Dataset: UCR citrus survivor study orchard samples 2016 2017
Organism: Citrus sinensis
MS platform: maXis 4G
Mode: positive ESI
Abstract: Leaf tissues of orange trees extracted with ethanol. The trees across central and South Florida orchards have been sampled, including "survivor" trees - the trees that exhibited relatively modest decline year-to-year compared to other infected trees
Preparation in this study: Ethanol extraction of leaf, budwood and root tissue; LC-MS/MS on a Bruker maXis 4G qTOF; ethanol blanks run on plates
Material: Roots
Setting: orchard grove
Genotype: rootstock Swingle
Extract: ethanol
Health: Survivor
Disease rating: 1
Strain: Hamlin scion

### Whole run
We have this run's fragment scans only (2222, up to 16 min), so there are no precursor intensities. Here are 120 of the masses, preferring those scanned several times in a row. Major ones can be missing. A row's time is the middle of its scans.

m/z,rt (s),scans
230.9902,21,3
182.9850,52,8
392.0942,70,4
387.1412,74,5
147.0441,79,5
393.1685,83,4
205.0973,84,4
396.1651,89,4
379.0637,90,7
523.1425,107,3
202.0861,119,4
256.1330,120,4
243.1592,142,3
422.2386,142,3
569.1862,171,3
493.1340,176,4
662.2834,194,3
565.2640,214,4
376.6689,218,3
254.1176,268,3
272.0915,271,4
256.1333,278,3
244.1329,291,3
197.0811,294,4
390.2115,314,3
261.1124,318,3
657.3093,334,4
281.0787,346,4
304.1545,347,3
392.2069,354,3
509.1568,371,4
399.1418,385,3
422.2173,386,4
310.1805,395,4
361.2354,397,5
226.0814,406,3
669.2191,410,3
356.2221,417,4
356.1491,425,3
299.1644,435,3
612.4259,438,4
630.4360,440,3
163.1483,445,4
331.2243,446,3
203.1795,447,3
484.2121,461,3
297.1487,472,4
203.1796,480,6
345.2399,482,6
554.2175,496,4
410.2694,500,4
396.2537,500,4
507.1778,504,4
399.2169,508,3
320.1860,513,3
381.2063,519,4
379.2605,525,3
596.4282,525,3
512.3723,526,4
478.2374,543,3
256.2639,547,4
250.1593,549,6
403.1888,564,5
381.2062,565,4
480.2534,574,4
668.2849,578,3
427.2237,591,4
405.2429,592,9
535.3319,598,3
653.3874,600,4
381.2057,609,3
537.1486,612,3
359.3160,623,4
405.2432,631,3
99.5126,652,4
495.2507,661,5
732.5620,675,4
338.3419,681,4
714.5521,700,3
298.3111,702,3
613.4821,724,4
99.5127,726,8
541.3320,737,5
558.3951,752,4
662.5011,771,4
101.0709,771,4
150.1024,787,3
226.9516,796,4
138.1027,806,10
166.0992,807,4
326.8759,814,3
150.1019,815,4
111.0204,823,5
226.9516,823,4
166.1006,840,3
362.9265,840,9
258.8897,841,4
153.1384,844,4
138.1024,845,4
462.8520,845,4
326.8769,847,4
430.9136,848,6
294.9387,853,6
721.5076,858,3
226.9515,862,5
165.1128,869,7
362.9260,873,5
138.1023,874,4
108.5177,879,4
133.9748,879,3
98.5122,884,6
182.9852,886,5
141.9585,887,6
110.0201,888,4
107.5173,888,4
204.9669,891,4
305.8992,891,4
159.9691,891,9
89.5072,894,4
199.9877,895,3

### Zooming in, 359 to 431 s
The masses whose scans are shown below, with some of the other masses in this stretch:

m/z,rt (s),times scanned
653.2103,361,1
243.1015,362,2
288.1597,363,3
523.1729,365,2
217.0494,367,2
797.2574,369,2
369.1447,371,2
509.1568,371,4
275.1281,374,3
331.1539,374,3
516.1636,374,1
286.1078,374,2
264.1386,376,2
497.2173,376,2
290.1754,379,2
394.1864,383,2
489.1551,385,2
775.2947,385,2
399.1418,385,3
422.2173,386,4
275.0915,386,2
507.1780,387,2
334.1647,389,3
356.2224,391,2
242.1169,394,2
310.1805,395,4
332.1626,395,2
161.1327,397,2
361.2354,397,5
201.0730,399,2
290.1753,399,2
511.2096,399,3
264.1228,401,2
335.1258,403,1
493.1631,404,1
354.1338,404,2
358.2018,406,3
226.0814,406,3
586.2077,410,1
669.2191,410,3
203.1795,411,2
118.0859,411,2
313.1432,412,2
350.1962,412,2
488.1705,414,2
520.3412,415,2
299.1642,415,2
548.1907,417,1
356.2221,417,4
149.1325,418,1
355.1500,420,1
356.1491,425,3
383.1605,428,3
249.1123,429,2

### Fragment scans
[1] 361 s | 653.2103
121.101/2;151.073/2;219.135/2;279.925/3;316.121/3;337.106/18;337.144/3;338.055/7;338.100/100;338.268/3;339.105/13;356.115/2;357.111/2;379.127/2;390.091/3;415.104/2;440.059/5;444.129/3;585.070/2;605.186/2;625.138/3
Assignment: C34H34N2NaO10+; most likely C17H17NO5 as [2M+Na]+. No structure assigned. Another ion of the same compound would help confirm this. (p = 0.80)

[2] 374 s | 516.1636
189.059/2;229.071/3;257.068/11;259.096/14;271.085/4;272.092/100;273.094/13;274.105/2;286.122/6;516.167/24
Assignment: Best ion formula, uncertain: C29H26NO8+. (p = 0.54).
Annotated peaks:
  516.167 = C29H26NO8+ precursor
  286.122 = C20H16NO+
  272.092 = C15H14NO4+
  259.096 = C15H15O4+
Possible structures for C29H25NO8 [M+H]+ (probability):
  Neoacrimarine G, COc1cc(O)c2c(=O)c3cccc(OC4c5c(ccc6ccc(=O)oc56)OC(C)(C)C4O)c3n(C)c2c1, p=11%
  other, p=89%

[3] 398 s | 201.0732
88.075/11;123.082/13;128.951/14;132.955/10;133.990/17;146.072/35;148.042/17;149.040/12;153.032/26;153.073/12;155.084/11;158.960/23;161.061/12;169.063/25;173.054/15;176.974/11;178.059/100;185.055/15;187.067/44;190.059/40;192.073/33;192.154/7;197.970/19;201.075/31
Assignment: No confident formula. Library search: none.

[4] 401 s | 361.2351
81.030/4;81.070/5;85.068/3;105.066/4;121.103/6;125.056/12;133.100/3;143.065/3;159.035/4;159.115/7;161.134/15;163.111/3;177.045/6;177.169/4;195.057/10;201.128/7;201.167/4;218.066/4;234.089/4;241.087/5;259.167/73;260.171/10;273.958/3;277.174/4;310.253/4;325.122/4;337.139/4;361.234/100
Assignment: C20H34NaO4+; most likely C20H34O4 as [M+Na]+. No structure assigned. (p = 0.85).
Annotated peaks:
  361.234 = C20H34NaO4+ precursor
  259.167 = C15H24NaO2+ (C5H10O2 lost)
  163.111 = C11H15O+ (C9H19NaO3 lost)
  161.134 = C12H17+
  133.100 = C10H13+
  125.056 = C5H10NaO2+
  81.070 = C6H9+
  81.030 = C3H6NaO+

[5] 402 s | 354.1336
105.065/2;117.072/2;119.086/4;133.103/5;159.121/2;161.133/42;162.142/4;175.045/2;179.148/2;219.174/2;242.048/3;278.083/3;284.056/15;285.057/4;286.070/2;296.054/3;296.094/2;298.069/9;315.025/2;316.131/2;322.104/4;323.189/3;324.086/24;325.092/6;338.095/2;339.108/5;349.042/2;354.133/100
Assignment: Best ion formula, uncertain: C20H20NO5+. This scan alone may not settle the call. (p = 0.85).
Annotated peaks:
  354.133 = C20H20NO5+ precursor
  324.086 = C18H14NO5+ (C2H6 lost)
  298.069 = C16H12NO5+ (C4H8 lost)
  296.094 = C17H14NO4+ (C3H6O lost)
  296.054 = C16H10NO5+ (C4H10 lost)
  286.070 = C15H12NO5+ (C5H8 lost)
  284.056 = C15H10NO5+ (C5H10 lost)
  278.083 = C17H12NO3+ (C3H8O2 lost)
  133.103 = C10H13+
  119.086 = C9H11+

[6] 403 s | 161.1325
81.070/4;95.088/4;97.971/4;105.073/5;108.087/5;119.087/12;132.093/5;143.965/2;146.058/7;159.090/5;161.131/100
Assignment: Best ion formula, uncertain: C12H17+.

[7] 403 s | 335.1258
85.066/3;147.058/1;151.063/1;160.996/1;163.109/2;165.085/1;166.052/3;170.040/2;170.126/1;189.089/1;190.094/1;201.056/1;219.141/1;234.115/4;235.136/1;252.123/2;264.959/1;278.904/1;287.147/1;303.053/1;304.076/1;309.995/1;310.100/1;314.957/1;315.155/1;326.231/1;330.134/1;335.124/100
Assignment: Best ion formula, uncertain: C19H20NaO4+. Another ion of the same compound would help confirm this.

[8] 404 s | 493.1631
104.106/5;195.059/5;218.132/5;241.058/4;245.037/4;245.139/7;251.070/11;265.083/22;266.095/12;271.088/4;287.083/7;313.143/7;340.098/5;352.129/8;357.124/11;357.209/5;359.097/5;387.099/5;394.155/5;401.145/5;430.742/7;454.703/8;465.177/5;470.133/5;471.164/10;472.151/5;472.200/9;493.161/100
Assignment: Best ion formula, uncertain: C29H26NaO6+. This scan alone may not settle the call.

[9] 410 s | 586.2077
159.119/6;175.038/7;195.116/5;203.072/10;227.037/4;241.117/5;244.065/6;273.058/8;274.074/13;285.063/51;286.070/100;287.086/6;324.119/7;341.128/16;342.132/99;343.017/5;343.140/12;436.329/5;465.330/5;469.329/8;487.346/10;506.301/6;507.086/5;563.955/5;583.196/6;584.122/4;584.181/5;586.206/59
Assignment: C33H32NO9+; most likely C33H31NO9 as [M+H]+. No structure assigned. (p = 0.91). Class: Quinolines and derivatives.
Annotated peaks:
  586.206 = C33H32NO9+ precursor
  343.140 = C16H23O8+
  342.132 = C19H20NO5+
  286.070 = C15H12NO5+
  244.065 = C6H14NO9+
  203.072 = C12H11O3+
  195.116 = C15H15+
  175.038 = C10H7O3+

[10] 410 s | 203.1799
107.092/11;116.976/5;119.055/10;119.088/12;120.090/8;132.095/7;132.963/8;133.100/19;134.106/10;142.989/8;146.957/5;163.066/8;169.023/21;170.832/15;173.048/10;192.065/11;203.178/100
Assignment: Composition C15H23+; not identified further. This scan alone may not settle the call.

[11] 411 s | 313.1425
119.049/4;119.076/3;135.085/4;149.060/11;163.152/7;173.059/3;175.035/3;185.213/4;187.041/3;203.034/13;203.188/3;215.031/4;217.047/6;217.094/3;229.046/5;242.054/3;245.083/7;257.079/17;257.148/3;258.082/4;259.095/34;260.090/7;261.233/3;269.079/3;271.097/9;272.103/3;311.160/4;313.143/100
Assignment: C19H21O4+; most likely C19H20O4 as [M+H]+. No structure assigned. (p = 0.82).
Annotated peaks:
  313.143 = C19H21O4+ precursor
  271.097 = C16H15O4+ (C3H6 lost)
  269.079 = C16H13O4+ (C3H8 lost)
  259.095 = C15H15O4+ (C4H6 lost)
  257.079 = C15H13O4+ (C4H8 lost)
  245.083 = C14H13O4+ (C5H8 lost)
  203.034 = C11H7O4+ (C8H14 lost)
  173.059 = C11H9O2+ (C8H12O2 lost)
  149.060 = C9H9O2+ (C10H12O2 lost)
  119.049 = C8H7O+ (C11H14O3 lost)

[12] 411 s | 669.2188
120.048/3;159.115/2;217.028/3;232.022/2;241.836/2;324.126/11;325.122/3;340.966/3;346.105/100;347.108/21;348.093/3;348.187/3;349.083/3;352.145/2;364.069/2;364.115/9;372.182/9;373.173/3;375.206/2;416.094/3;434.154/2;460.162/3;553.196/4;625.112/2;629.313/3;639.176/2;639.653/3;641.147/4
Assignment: Composition C38H34N2NaO8+; not identified further. (p = 0.94).
Annotated peaks:
  372.182 = C21H26NO5+

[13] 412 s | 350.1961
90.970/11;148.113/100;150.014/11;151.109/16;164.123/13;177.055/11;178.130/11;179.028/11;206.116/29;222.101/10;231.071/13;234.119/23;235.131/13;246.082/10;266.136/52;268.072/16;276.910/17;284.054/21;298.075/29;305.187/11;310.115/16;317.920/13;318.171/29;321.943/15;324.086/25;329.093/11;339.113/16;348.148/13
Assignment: Composition C19H28NO5+; not identified further. This scan alone may not settle the call. Much of the strong signal is not assigned to this ion.

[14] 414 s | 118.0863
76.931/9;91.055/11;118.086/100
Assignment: Composition C5H12NO2+; not identified further. This scan alone may not settle the call.

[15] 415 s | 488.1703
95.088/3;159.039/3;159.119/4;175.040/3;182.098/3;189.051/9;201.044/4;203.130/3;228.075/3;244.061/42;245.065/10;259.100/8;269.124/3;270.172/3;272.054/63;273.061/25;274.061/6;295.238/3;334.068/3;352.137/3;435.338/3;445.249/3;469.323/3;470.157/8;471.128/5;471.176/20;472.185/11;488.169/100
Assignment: Tentative formulas, best first: C20H30N3O9S+, score 0.19. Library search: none.

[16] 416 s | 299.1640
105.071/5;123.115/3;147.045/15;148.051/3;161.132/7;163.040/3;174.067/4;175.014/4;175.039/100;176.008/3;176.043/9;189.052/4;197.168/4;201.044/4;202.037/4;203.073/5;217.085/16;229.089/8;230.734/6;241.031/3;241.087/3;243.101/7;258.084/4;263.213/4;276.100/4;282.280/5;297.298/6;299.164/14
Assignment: Composition C19H23O3+; not identified further. This scan alone may not settle the call. (p = 0.95).
Annotated peaks:
  299.164 = C19H23O3+ precursor
  243.101 = C15H15O3+ (C4H8 lost)
  217.085 = C13H13O3+ (C6H10 lost)
  175.039 = C10H7O3+ (C9H16 lost)
  161.132 = C12H17+ (C7H6O3 lost)
  147.045 = C9H7O2+ (C10H16O lost)
  105.071 = C8H9+ (C11H14O3 lost)

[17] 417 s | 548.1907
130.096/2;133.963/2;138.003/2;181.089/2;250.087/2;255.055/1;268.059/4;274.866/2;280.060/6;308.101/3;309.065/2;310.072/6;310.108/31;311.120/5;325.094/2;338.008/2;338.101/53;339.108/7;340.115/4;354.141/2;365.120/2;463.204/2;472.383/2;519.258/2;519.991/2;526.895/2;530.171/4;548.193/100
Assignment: C30H30NO9+; most likely C30H29NO9 as [M+H]+. No structure assigned. (p = 0.86).
Annotated peaks:
  548.193 = C30H30NO9+ precursor
  339.108 = C16H19O8+
  338.101 = C19H16NO5+
  310.108 = C18H16NO4+
  310.072 = C17H12NO5+
  280.060 = C16H10NO4+
  268.059 = C15H10NO4+
Possible structures for C30H29NO9 [M+H]+ (probability):
  COc1cc(C2Oc3ccc4c(=O)c5c(O)cc6c(c5n(C)c4c3OC2CO)C=CC(C)(C)O6)cc(OC)c1O, p=31%
  other, p=69%

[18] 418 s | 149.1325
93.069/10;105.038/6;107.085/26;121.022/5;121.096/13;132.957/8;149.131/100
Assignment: Losses from the precursor: C3H6 to 107.085. No confident formula. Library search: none.

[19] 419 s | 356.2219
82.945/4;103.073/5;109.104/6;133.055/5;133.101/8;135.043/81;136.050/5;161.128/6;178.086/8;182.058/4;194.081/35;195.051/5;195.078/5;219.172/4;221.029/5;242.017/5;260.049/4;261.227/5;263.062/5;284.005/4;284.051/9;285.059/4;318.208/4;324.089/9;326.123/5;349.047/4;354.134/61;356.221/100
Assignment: Best ion formula, uncertain: C22H30NO3+. (p = 0.81).
Annotated peaks:
  356.221 = C22H30NO3+ precursor
  318.208 = C19H28NO3+ (C3H2 lost)
  194.081 = C10H12NO3+ (C12H18 lost)
  178.086 = C10H12NO2+ (C12H18O lost)
  135.043 = C8H7O2+
  133.101 = C10H13+

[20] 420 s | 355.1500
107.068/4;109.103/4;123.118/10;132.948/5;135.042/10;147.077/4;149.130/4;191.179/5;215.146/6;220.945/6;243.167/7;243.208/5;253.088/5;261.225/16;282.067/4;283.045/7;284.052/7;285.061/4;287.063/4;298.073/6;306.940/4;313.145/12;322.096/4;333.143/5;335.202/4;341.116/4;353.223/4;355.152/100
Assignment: Best ion formula, uncertain: C19H24NaO5+. Another ion of the same compound would help confirm this.

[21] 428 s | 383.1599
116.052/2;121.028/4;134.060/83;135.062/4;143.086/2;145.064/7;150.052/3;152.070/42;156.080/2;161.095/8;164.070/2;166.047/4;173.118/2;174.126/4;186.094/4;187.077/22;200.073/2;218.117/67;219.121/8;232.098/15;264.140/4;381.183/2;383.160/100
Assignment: C21H23N2O5+; most likely C21H22N2O5 as [M+H]+. No structure assigned. (p = 0.93).
Annotated peaks:
  383.160 = C21H23N2O5+ precursor
  264.140 = C18H18NO+ (C3H5NO4 lost)
  232.098 = C13H14NO3+ (C8H9NO2 lost)
  218.117 = C13H16NO2+ (C8H7NO3 lost)
  187.077 = C12H11O2+ (C9H12N2O3 lost)
  161.095 = C11H13O+
  152.070 = C8H10NO2+
  145.064 = C10H9O+
  134.060 = C8H8NO+
  121.028 = C7H5O2+

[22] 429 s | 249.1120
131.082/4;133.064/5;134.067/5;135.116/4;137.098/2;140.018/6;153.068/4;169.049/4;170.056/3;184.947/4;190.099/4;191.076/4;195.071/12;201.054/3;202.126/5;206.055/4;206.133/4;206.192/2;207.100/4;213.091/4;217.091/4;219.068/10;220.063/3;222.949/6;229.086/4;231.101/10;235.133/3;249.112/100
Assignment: Best ion formula, uncertain: C14H17O4+.

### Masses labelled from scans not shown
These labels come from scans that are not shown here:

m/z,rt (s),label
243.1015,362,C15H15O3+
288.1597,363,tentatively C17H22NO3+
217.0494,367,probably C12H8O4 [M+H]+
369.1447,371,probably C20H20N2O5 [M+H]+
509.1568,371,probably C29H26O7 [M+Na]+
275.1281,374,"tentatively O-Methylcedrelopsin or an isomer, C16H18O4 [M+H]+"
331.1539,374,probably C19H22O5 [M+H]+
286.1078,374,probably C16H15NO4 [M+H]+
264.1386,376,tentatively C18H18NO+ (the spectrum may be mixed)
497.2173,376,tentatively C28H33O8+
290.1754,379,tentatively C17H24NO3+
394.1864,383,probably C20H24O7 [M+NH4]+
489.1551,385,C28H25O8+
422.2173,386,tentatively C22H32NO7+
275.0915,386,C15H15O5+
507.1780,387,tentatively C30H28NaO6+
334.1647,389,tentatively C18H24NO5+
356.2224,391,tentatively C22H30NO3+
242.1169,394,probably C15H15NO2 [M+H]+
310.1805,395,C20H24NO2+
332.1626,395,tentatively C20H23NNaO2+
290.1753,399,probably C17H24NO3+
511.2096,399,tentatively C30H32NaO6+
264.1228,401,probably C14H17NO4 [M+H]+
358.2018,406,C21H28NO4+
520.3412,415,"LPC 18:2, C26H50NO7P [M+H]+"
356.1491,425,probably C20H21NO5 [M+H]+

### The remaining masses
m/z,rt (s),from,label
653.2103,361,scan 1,probably C17H17NO5 [2M+Na]+
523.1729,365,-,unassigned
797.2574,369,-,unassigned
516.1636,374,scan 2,tentatively C29H26NO8+
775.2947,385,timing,probably [2M+Na]+ of the molecule that gives 394.1864 (C20H24O7)
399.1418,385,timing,probably [M+Na]+ of the molecule that gives 394.1864 (C20H24O7)
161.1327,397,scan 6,tentatively C12H17+
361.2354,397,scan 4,probably C20H34O4 [M+Na]+
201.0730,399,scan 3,unassigned
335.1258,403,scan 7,tentatively C19H20NaO4+
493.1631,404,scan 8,tentatively C29H26NaO6+
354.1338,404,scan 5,tentatively C20H20NO5+
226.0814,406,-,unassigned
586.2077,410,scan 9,probably C33H31NO9 [M+H]+
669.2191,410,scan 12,C38H34N2NaO8+
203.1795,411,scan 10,probably C15H23+
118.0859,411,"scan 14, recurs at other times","probably C5H12NO2+ (perhaps background, or a peak's tail)"
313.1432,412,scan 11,probably C19H20O4 [M+H]+
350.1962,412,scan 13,probably C19H28NO5+ (the spectrum may be mixed)
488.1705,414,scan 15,unassigned
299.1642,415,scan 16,probably C19H23O3+
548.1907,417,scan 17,probably C30H29NO9 [M+H]+
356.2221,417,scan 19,tentatively C22H30NO3+
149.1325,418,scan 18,unassigned
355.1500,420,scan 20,tentatively C19H24NaO5+
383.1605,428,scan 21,probably C21H22N2O5 [M+H]+
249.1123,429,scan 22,tentatively C14H17O4+

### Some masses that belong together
- At 383 s, 3 masses probably come from one molecule, C20H24O7: 394.1864 [M+NH4]+, 399.1418 [M+Na]+ and 775.2947 [2M+Na]+.